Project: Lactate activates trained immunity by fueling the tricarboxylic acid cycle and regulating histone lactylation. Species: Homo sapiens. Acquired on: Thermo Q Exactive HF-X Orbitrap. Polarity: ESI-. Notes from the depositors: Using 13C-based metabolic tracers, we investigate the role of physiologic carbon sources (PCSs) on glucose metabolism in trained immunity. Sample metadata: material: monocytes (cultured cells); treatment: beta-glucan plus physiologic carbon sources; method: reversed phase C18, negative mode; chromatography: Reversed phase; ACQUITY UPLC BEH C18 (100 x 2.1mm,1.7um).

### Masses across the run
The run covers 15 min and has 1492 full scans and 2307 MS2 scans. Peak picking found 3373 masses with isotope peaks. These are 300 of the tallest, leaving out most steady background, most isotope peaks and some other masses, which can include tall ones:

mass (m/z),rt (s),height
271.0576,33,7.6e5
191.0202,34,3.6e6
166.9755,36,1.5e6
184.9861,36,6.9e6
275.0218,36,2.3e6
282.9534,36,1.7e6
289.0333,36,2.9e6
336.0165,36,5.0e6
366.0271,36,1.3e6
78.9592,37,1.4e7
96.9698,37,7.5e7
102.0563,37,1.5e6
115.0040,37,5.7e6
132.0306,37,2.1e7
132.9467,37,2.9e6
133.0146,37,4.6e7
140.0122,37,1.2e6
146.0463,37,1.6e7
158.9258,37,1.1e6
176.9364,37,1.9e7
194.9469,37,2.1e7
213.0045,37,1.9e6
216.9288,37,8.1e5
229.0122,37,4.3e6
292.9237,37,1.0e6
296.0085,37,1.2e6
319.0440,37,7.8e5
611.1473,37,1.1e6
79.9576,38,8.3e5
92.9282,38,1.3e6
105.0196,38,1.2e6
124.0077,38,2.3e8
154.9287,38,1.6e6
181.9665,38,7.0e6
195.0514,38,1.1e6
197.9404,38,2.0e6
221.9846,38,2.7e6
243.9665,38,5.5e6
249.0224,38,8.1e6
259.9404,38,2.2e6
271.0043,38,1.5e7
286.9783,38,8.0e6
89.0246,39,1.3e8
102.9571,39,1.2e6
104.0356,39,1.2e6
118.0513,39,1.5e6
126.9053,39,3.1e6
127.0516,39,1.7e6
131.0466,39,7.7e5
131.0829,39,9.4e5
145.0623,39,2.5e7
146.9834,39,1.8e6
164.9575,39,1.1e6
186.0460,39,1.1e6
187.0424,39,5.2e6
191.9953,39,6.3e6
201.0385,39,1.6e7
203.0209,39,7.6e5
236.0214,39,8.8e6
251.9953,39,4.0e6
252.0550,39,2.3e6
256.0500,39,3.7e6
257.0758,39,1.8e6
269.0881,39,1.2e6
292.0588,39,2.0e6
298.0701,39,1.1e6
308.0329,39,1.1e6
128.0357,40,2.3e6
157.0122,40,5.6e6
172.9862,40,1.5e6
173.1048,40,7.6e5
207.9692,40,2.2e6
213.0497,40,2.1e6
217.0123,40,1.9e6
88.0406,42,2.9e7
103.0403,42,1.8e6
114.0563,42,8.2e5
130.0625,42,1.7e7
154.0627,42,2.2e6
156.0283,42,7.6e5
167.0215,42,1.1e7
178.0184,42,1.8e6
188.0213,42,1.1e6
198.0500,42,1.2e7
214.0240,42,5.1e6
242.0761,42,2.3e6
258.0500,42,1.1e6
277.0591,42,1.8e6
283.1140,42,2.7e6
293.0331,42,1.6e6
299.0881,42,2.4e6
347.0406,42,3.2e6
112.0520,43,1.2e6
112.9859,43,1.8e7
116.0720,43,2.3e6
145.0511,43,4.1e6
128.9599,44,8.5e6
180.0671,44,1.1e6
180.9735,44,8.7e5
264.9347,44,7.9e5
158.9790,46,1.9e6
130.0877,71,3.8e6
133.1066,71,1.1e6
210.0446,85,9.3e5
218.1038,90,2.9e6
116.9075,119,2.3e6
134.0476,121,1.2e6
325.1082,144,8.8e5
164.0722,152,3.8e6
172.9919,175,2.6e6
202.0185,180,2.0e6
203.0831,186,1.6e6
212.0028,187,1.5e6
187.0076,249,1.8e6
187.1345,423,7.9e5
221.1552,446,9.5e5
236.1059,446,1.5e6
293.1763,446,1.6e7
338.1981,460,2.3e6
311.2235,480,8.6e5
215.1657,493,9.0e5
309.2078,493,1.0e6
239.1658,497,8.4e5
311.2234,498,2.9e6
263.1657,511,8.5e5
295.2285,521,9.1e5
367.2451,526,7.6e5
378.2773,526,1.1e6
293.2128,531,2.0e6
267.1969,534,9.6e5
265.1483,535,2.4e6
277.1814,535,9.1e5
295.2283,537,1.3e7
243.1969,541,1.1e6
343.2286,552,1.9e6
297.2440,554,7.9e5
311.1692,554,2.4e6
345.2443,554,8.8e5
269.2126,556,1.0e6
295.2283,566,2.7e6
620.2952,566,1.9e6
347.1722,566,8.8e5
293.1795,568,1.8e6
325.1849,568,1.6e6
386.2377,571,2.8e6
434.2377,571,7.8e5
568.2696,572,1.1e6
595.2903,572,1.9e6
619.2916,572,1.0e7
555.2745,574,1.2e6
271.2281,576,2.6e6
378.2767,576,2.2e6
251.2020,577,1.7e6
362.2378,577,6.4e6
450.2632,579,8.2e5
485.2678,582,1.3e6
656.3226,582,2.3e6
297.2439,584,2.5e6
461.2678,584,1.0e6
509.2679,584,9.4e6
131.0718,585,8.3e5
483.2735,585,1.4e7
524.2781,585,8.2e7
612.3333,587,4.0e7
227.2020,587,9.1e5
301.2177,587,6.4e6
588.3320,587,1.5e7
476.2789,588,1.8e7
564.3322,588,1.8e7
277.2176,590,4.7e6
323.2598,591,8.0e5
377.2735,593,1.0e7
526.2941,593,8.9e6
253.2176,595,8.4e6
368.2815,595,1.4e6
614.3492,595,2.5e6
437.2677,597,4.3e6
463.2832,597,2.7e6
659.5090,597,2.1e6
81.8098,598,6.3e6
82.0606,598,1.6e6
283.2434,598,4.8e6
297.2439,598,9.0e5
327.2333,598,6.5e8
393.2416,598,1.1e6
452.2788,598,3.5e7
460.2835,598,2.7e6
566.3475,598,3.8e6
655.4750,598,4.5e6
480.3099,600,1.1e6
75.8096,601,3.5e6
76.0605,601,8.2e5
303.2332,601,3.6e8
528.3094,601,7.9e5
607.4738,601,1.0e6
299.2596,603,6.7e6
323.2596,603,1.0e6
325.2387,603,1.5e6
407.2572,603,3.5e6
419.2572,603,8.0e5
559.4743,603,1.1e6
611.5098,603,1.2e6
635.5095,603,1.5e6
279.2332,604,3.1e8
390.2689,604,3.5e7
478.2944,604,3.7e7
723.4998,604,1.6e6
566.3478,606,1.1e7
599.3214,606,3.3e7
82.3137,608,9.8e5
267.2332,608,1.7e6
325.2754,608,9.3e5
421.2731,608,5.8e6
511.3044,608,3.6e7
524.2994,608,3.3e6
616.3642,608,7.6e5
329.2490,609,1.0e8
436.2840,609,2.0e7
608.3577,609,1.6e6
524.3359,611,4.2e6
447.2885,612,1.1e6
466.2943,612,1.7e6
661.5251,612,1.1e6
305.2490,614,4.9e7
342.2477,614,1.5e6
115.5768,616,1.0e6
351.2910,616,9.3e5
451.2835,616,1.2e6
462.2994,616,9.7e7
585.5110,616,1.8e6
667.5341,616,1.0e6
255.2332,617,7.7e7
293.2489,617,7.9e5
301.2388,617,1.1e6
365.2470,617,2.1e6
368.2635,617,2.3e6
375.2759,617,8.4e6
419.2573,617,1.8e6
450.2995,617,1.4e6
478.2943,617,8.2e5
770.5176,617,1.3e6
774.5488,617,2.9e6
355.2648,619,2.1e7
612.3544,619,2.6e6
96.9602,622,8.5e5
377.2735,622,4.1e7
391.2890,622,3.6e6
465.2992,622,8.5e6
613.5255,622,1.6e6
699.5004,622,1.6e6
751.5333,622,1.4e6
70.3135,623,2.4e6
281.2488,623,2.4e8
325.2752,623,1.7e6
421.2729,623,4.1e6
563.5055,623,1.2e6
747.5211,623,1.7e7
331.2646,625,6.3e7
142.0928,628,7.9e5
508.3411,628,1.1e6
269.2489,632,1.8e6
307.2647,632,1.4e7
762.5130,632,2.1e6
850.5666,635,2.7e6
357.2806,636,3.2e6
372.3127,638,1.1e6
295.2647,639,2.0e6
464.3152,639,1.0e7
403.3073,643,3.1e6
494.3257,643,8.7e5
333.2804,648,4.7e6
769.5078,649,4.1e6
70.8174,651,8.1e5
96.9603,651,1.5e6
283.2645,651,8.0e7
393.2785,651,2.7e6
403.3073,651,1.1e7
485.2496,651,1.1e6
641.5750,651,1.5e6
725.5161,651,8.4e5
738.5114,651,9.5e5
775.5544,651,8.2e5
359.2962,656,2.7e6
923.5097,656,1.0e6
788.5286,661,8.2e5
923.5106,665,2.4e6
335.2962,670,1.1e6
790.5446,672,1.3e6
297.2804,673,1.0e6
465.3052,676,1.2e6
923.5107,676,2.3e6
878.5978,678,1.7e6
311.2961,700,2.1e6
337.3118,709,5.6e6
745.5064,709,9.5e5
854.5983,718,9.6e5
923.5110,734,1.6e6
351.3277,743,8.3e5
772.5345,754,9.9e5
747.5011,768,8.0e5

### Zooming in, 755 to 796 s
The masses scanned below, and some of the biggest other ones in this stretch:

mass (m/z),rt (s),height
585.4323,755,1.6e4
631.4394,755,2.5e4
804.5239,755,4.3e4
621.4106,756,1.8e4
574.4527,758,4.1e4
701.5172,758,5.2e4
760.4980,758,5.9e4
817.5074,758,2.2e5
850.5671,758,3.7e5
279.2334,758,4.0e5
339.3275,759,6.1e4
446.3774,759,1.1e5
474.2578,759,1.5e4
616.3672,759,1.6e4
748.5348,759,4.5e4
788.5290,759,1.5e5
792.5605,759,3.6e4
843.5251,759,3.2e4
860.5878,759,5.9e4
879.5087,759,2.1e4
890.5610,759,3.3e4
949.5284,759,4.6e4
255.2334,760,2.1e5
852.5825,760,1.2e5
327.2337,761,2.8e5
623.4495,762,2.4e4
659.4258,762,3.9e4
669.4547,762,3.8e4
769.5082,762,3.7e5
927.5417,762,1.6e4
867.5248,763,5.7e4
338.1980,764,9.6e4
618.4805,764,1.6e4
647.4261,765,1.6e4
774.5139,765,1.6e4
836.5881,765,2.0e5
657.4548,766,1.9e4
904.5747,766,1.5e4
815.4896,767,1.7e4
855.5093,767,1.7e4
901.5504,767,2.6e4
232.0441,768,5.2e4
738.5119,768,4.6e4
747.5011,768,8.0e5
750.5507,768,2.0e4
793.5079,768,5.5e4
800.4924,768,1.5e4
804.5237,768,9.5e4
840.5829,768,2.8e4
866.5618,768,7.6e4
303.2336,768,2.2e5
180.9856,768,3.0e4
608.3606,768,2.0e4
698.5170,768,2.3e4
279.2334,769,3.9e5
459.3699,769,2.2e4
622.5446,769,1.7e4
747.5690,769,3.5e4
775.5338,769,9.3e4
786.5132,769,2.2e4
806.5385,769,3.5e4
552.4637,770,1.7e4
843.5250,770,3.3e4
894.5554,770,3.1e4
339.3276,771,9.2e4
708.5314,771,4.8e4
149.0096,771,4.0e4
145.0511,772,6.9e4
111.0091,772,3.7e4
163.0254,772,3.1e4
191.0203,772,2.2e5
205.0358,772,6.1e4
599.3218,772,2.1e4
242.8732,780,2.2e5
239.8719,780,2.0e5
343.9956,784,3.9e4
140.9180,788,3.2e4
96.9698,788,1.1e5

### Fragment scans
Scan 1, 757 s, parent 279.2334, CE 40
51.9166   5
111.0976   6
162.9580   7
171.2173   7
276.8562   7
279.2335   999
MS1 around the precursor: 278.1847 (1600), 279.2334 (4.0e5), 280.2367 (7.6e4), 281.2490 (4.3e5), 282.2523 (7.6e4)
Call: Best ion formula, uncertain: C18H31O2-. May be an in-source fragment.

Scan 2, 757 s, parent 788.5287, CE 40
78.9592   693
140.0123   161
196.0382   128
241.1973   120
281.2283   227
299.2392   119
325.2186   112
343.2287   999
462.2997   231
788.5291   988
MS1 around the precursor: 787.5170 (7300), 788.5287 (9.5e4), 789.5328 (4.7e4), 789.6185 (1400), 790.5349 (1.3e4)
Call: Likely the lipid PE O-40:8;O (C45H76NO8P, [M-H]-).
Peak formulas, by exact mass:
- 78.9592: O3P-
- 140.0123: C2H7NO4P-
- 196.0382: C5H11NO5P-
- 241.1973: C18H25-
- 281.2283: C21H29-
- 299.2392: C21H31O-
- 788.5291: C45H75NO8P- (precursor)

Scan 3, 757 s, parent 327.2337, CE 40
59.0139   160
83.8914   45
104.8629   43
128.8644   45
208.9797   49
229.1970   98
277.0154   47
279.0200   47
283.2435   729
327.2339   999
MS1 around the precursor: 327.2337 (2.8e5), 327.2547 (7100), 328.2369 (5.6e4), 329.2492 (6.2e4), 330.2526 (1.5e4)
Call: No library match. Tentative formulas, best first: C22H31O2-, score 0.76. Top candidate: [M-H]- of C22H32O2. Assuming C22H31O2-: assigned ions: 283.2435 C21H31-, 229.1970 C17H25-, 59.0139 C2H3O2-. Neutral losses: CO2 to 283.2435.

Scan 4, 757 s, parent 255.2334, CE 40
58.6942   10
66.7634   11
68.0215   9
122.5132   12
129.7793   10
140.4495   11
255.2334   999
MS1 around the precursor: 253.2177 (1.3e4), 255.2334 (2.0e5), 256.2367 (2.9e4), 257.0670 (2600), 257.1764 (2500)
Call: Best ion formula, uncertain: C16H31O2-. A better scan would help confirm this.

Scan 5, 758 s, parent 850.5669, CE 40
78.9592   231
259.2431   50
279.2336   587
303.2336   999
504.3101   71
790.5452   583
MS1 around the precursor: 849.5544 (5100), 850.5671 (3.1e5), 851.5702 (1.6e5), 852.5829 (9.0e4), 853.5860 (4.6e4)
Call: [M+HCOO]- of PC 18:2_20:4, C46H80NO8P (rule-based lipid annotation). Double-bond positions are not determined.
Peak formulas, by exact mass:
- 78.9592: O3P-
- 259.2431: C19H31-
- 279.2336: C18H31O2-
- 303.2336: C20H31O2-
- 504.3101: C25H47NO7P-
- 790.5452: C45H77NO8P- (C2H4O2 lost)

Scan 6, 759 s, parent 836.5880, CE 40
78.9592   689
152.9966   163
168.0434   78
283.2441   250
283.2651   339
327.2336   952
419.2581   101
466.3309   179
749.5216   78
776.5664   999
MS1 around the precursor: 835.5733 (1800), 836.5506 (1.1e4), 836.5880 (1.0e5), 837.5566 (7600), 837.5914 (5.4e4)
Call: The ion is C47H83NO9P-. Likely class: Glycerophospholipids.
Peak formulas, by exact mass:
- 78.9592: O3P-
- 152.9966: C3H6O5P-
- 168.0434: C4H11NO4P-
- 283.2441: C21H31-
- 283.2651: C18H35O2-

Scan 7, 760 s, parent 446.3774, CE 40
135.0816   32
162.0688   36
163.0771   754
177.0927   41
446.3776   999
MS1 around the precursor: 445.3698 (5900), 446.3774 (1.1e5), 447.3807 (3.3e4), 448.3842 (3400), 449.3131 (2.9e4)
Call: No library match. Tentative formulas, best first: C27H48N3O2-, score 0.47; C25H53NO3P-, score 0.17.

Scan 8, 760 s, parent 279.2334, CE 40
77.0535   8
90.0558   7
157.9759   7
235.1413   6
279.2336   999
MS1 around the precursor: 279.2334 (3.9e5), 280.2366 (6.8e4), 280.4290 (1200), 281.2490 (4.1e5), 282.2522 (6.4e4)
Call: Best ion formula, uncertain: C18H31O2-. May be an in-source fragment.

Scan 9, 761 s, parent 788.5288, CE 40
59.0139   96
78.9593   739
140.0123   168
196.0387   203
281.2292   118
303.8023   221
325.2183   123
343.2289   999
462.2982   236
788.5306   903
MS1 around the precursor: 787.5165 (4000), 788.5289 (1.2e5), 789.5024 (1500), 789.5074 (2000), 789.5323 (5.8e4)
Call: Likely the lipid PE O-40:8;O (C45H76NO8P, [M-H]-).
Peak formulas, by exact mass:
- 59.0139: C2H3O2-
- 78.9593: O3P-
- 140.0123: C2H7NO4P-
- 196.0387: C5H11NO5P-
- 281.2292: C21H29-
- 462.2982: C23H45NO6P-
- 788.5306: C45H75NO8P- (precursor)

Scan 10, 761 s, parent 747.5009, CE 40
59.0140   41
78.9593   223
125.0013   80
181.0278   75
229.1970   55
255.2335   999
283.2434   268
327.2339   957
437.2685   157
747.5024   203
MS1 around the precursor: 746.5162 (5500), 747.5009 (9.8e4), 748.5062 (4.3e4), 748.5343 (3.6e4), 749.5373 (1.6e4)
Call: C43H72O8P-; most likely C43H73O8P as [M-H]-. No structure assigned.
Peak formulas, by exact mass:
- 59.0140: C2H3O2-
- 78.9593: O3P-
- 125.0013: C2H6O4P-
- 181.0278: C5H10O5P-
- 229.1970: C17H25-
- 255.2335: C16H31O2-
- 283.2434: C21H31-
- 747.5024: C43H72O8P- (precursor)

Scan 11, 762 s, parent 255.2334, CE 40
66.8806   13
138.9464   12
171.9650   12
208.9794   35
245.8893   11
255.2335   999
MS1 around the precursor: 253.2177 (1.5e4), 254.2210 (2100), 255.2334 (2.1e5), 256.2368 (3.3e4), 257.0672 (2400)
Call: Best ion formula, uncertain: C16H31O2-. May be an in-source fragment.

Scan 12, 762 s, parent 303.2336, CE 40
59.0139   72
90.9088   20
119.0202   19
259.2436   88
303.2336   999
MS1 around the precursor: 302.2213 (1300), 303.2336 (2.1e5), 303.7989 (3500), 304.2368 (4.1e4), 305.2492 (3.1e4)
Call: The ion is C20H31O2-. May be an in-source fragment.
Peak formulas, by exact mass:
- 59.0139: C2H3O2-
- 259.2436: C19H31- (CO2 lost)
- 303.2336: C20H31O2- (precursor)

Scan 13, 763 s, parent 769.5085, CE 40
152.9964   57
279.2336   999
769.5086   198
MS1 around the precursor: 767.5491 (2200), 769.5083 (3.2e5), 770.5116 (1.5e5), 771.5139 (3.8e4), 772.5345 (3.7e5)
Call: [M-H]- of PG 18:2_18:2, C42H75O10P (rule-based lipid annotation). Chain lengths come from the fragments; sn-positions and double-bond positions are open.
Peak formulas, by exact mass:
- 152.9964: C3H6O5P-
- 279.2336: C18H31O2-
- 769.5086: C42H74O10P- (precursor)

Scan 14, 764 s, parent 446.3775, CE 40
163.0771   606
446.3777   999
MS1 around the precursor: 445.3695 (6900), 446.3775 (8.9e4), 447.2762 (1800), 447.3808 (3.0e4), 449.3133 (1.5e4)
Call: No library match. Tentative formulas, best first: C27H48N3O2-, score 0.45.

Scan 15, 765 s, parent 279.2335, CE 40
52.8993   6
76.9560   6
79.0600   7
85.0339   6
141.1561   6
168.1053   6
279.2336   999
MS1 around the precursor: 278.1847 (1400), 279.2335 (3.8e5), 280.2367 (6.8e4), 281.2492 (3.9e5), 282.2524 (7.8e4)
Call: Best ion formula, uncertain: C18H31O2-. A better scan would help confirm this.

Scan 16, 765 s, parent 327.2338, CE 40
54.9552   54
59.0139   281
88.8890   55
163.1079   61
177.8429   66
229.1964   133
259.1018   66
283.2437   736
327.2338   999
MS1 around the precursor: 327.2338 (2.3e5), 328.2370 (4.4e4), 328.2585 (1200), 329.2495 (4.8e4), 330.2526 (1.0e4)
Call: [M-H]- of FA 22:6, C22H32O2.
Peak formulas, by exact mass:
- 59.0139: C2H3O2-
- 229.1964: C17H25- (C5H6O2 lost)
- 283.2437: C21H31- (CO2 lost)
- 327.2338: C22H31O2- (precursor)

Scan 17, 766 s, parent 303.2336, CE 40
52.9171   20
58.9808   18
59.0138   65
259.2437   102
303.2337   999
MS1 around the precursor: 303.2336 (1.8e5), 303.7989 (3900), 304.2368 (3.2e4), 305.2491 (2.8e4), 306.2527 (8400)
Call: The ion is C20H31O2-. Likely class: Fatty Acyls. May be an in-source fragment.
Peak formulas, by exact mass:
- 59.0138: C2H3O2-
- 259.2437: C19H31- (CO2 lost)
- 303.2337: C20H31O2- (precursor)

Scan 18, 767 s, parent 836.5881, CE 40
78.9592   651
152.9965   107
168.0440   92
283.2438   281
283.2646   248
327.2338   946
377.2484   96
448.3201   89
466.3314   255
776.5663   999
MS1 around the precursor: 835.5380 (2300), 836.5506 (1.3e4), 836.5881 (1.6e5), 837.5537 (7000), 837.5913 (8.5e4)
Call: The ion is C47H83NO9P-. Likely class: Glycerophospholipids.
Peak formulas, by exact mass:
- 78.9592: O3P-
- 152.9965: C3H6O5P-
- 168.0440: C4H11NO4P-
- 283.2438: C21H31-
- 283.2646: C18H35O2-

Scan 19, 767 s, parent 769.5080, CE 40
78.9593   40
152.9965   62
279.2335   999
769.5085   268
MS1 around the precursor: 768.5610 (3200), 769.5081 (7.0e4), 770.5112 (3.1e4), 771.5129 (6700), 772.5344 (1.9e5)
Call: Fragments are those of a phosphatidylglycerol (or its isomer BMP). Mass fits PG 18:2_18:2, C42H75O10P, as [M-H]-.
Peak formulas, by exact mass:
- 78.9593: O3P-
- 152.9965: C3H6O5P-
- 279.2335: C18H31O2-
- 769.5085: C42H74O10P- (precursor)

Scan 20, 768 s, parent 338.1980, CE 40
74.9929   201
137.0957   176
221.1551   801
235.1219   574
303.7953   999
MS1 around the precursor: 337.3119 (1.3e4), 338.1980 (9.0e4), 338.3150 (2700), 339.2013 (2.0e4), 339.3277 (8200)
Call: Best ion formula, uncertain: C18H28NO5-.

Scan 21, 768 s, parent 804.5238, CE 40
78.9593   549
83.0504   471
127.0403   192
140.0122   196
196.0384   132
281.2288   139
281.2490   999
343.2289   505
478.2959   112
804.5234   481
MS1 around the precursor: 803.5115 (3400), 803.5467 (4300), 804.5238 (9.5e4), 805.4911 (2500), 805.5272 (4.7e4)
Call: A weak lead: PE 40:7;O, C45H76NO9P, [M-H]-.
Peak formulas, by exact mass:
- 78.9593: O3P-
- 83.0504: C5H7O-
- 127.0403: C6H7O3-
- 140.0122: C2H7NO4P-
- 196.0384: C5H11NO5P-
- 281.2288: C21H29-
- 281.2490: C18H33O2-
- 804.5234: C45H75NO9P- (precursor)

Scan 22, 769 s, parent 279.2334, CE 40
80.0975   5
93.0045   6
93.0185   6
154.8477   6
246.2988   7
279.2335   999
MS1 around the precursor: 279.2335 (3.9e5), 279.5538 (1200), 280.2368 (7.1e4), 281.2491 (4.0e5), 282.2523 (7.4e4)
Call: Best ion formula, uncertain: C18H31O2-.

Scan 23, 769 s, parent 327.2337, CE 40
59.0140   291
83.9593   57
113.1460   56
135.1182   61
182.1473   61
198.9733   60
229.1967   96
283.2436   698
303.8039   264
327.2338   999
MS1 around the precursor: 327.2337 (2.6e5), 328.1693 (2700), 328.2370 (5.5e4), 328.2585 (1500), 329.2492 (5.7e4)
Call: C22H31O2-; most likely C22H32O2 as [M-H]-. No structure assigned. A better scan would help confirm this.
Peak formulas, by exact mass:
- 59.0140: C2H3O2-
- 135.1182: C10H15- (C12H16O2 lost)
- 229.1967: C17H25- (C5H6O2 lost)
- 283.2436: C21H31- (CO2 lost)
- 327.2338: C22H31O2- (precursor)

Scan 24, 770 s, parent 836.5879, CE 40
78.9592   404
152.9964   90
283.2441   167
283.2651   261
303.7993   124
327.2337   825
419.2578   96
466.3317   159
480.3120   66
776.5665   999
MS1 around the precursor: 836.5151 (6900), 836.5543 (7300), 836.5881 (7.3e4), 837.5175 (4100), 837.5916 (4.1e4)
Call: The ion is C47H83NO9P-.
Peak formulas, by exact mass:
- 78.9592: O3P-
- 152.9964: C3H6O5P-
- 283.2441: C21H31-
- 283.2651: C18H35O2-
- 480.3120: C23H47NO7P-

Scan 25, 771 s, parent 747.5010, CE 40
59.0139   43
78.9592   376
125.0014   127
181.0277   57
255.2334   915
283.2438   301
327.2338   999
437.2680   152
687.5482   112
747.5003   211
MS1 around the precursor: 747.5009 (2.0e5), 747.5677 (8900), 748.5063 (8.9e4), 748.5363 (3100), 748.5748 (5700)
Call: C43H72O8P-; most likely C43H73O8P as [M-H]-. No structure assigned. Likely class: Glycerophospholipids.
Peak formulas, by exact mass:
- 59.0139: C2H3O2-
- 78.9592: O3P-
- 125.0014: C2H6O4P-
- 181.0277: C5H10O5P-
- 255.2334: C16H31O2-
- 283.2438: C21H31-
- 747.5003: C43H72O8P- (precursor)

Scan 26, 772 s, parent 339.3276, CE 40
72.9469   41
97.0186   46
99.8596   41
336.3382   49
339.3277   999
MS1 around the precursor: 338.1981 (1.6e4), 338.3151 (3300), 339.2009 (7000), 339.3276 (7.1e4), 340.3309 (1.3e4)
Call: Best ion formula, uncertain: C22H43O2-.

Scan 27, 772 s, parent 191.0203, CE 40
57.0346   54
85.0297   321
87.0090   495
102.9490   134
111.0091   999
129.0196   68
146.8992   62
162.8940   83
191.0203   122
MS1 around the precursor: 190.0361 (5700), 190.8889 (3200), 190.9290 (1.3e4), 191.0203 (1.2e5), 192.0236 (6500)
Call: Neutral formula C6H8O7 ([M-H]-); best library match Citric acid, SMILES O=C(O)CC(O)(CC(=O)O)C(=O)O.
Peak formulas, by exact mass:
- 57.0346: C3H5O- (C3H2O6 lost)
- 85.0297: C4H5O2- (C2H2O5 lost)
- 87.0090: C3H3O3- (C3H4O4 lost)
- 111.0091: C5H3O3- (CH4O4 lost)
- 129.0196: C5H5O4- (CH2O3 lost)
- 191.0203: C6H7O7- (precursor)

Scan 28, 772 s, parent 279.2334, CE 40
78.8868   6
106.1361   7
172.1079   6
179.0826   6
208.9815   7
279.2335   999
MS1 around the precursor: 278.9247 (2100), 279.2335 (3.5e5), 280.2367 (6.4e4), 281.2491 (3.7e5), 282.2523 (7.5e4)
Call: Best ion formula, uncertain: C18H31O2-. May be an in-source fragment.

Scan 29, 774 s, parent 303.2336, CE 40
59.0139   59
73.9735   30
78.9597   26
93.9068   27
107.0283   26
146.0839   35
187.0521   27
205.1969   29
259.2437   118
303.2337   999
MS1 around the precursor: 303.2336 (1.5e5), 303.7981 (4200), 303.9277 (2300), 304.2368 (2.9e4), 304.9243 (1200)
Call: C20H31O2-; most likely C20H32O2 as [M-H]-. No structure assigned.
Peak formulas, by exact mass:
- 59.0139: C2H3O2-
- 205.1969: C15H25- (C5H6O2 lost)
- 259.2437: C19H31- (CO2 lost)
- 303.2337: C20H31O2- (precursor)

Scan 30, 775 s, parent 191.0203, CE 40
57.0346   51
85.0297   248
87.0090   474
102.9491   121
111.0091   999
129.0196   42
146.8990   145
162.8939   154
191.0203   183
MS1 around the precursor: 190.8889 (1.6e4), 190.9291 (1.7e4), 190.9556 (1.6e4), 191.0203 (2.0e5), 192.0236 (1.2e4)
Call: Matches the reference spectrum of Citric acid. Formula C6H8O7, ion [M-H]-, structure C(C(=O)O)C(O)(CC(=O)O)C(=O)O.
Peak formulas, by exact mass:
- 57.0346: C3H5O- (C3H2O6 lost)
- 85.0297: C4H5O2- (C2H2O5 lost)
- 87.0090: C3H3O3- (C3H4O4 lost)
- 111.0091: C5H3O3- (CH4O4 lost)
- 129.0196: C5H5O4- (CH2O3 lost)
- 191.0203: C6H7O7- (precursor)

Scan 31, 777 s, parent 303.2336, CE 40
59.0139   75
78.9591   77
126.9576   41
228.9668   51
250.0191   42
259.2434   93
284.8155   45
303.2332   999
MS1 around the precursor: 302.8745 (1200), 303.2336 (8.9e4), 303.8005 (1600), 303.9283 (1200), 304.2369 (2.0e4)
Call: C20H31O2-; most likely C20H32O2 as [M-H]-. No structure assigned.

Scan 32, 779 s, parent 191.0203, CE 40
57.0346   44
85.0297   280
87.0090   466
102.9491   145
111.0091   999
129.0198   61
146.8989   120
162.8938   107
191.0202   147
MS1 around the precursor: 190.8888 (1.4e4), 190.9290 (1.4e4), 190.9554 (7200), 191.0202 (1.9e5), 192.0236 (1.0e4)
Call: C6H8O7, seen as [M-H]-. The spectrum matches Citric acid, O=C(O)CC(O)(CC(=O)O)C(=O)O (MSI level 2).
Peak formulas, by exact mass:
- 57.0346: C3H5O- (C3H2O6 lost)
- 85.0297: C4H5O2- (C2H2O5 lost)
- 87.0090: C3H3O3- (C3H4O4 lost)
- 111.0091: C5H3O3- (CH4O4 lost)
- 129.0198: C5H5O4- (CH2O3 lost)
- 191.0202: C6H7O7- (precursor)

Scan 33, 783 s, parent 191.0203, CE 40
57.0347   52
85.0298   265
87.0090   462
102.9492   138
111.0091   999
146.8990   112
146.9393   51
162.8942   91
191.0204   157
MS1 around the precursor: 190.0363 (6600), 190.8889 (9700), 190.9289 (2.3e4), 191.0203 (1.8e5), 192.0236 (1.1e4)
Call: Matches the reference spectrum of Citric acid. Formula C6H8O7, ion [M-H]-, structure O=C(O)CC(O)(CC(=O)O)C(=O)O. Stereochemistry is not determined.
Peak formulas, by exact mass:
- 57.0347: C3H5O- (C3H2O6 lost)
- 85.0298: C4H5O2- (C2H2O5 lost)
- 87.0090: C3H3O3- (C3H4O4 lost)
- 111.0091: C5H3O3- (CH4O4 lost)
- 191.0204: C6H7O7- (precursor)

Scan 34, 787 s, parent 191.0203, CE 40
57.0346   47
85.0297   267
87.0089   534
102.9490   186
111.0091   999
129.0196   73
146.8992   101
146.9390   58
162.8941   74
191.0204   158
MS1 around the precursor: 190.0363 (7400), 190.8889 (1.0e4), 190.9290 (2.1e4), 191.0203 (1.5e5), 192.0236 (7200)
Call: C6H8O7, seen as [M-H]-. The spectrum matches Citric acid, O=C(O)CC(O)(CC(=O)O)C(=O)O (MSI level 2). No standard was run, so an isomer is possible.
Peak formulas, by exact mass:
- 57.0346: C3H5O- (C3H2O6 lost)
- 85.0297: C4H5O2- (C2H2O5 lost)
- 87.0089: C3H3O3- (C3H4O4 lost)
- 111.0091: C5H3O3- (CH4O4 lost)
- 129.0196: C5H5O4- (CH2O3 lost)
- 191.0204: C6H7O7- (precursor)

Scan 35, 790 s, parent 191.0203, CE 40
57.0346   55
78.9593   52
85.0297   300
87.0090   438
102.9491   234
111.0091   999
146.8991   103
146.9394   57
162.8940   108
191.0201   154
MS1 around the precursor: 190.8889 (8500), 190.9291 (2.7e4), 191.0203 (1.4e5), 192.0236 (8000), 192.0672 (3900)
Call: C6H8O7, seen as [M-H]-. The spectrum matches Citric acid, C(C(=O)O)C(O)(CC(=O)O)C(=O)O (MSI level 2).
Peak formulas, by exact mass:
- 57.0346: C3H5O- (C3H2O6 lost)
- 85.0297: C4H5O2- (C2H2O5 lost)
- 87.0090: C3H3O3- (C3H4O4 lost)
- 111.0091: C5H3O3- (CH4O4 lost)
- 191.0201: C6H7O7- (precursor)

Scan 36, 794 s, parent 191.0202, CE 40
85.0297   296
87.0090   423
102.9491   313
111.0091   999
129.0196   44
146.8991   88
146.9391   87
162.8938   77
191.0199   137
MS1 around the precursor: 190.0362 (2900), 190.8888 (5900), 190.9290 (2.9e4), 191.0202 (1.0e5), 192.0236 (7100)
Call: Neutral formula C6H8O7 ([M-H]-); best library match Citric acid, SMILES O=C(O)CC(O)(CC(=O)O)C(=O)O.
Peak formulas, by exact mass:
- 85.0297: C4H5O2- (C2H2O5 lost)
- 87.0090: C3H3O3- (C3H4O4 lost)
- 111.0091: C5H3O3- (CH4O4 lost)
- 129.0196: C5H5O4- (CH2O3 lost)
- 191.0199: C6H7O7- (precursor)

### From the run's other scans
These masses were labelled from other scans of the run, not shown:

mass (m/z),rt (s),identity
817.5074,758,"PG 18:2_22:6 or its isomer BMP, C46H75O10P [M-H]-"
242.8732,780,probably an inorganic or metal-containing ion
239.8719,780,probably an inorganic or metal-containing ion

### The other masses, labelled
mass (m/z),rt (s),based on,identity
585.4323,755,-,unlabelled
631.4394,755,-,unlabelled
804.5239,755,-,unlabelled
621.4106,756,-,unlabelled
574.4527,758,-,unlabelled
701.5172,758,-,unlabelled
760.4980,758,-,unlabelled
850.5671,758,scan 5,"PC 18:2_20:4, C46H80NO8P [M+HCOO]-"
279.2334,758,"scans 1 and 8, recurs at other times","tentatively C18H31O2- (perhaps background, or a peak's tail)"
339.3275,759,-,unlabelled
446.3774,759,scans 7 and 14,unlabelled
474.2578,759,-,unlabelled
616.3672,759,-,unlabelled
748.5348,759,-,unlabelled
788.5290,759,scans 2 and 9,"likely PE O-40:8;O, C45H76NO8P [M-H]-"
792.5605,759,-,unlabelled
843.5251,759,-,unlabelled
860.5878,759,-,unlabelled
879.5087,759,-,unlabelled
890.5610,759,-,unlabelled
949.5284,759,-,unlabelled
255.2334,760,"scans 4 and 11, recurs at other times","tentatively C16H31O2- (perhaps background, or a peak's tail)"
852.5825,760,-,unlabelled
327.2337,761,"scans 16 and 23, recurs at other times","FA 22:6, C22H32O2 [M-H]- (perhaps background, or a peak's tail)"
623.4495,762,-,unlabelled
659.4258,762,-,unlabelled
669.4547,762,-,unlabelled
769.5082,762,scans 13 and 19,"PG 18:2_18:2 or its isomer BMP, C42H75O10P [M-H]-"
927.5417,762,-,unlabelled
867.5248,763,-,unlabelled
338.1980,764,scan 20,tentatively C18H28NO5-
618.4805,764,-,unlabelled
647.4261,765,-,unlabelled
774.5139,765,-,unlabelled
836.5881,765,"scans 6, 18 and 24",C47H83NO9P-
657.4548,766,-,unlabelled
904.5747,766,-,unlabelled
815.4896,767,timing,probably [M-H+HCOONa]- of the molecule that gives 747.5011 (C43H73O8P)
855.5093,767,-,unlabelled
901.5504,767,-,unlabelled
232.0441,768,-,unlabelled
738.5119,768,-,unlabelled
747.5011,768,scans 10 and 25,probably C43H73O8P [M-H]-
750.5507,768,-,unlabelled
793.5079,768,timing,probably [M+HCOO]- of the molecule that gives 747.5011 (C43H73O8P)
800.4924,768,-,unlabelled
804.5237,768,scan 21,"tentatively PE 40:7;O, C45H76NO9P [M-H]-"
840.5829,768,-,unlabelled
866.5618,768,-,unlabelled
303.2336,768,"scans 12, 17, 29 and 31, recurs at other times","probably C20H32O2 [M-H]- (perhaps background, or a peak's tail)"
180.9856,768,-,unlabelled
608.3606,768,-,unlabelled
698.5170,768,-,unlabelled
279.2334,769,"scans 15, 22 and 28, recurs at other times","tentatively C18H31O2- (perhaps background, or a peak's tail)"
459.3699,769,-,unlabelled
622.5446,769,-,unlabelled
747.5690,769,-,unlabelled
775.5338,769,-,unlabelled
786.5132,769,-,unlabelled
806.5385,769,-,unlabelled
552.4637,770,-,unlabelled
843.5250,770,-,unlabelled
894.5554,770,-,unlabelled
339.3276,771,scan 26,tentatively C22H43O2-
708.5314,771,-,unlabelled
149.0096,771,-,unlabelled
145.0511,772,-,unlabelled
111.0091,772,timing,probably an in-source fragment of the molecule that gives 191.0203 (putatively Citric acid)
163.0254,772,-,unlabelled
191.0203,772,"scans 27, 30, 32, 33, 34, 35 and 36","putatively Citric acid, C6H8O7 [M-H]-"
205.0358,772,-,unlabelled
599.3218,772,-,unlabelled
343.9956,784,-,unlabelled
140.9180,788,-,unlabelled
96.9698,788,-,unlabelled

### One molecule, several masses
- At 768 s, 3 masses probably come from one molecule, C43H73O8P: 747.5011 [M-H]-, 793.5079 [M+HCOO]- and 815.4896 [M-H+HCOONa]-.
- At 772 s, 2 masses probably come from one molecule, putatively Citric acid (C6H8O7): 191.0203 [M-H]- and 111.0091 fragment.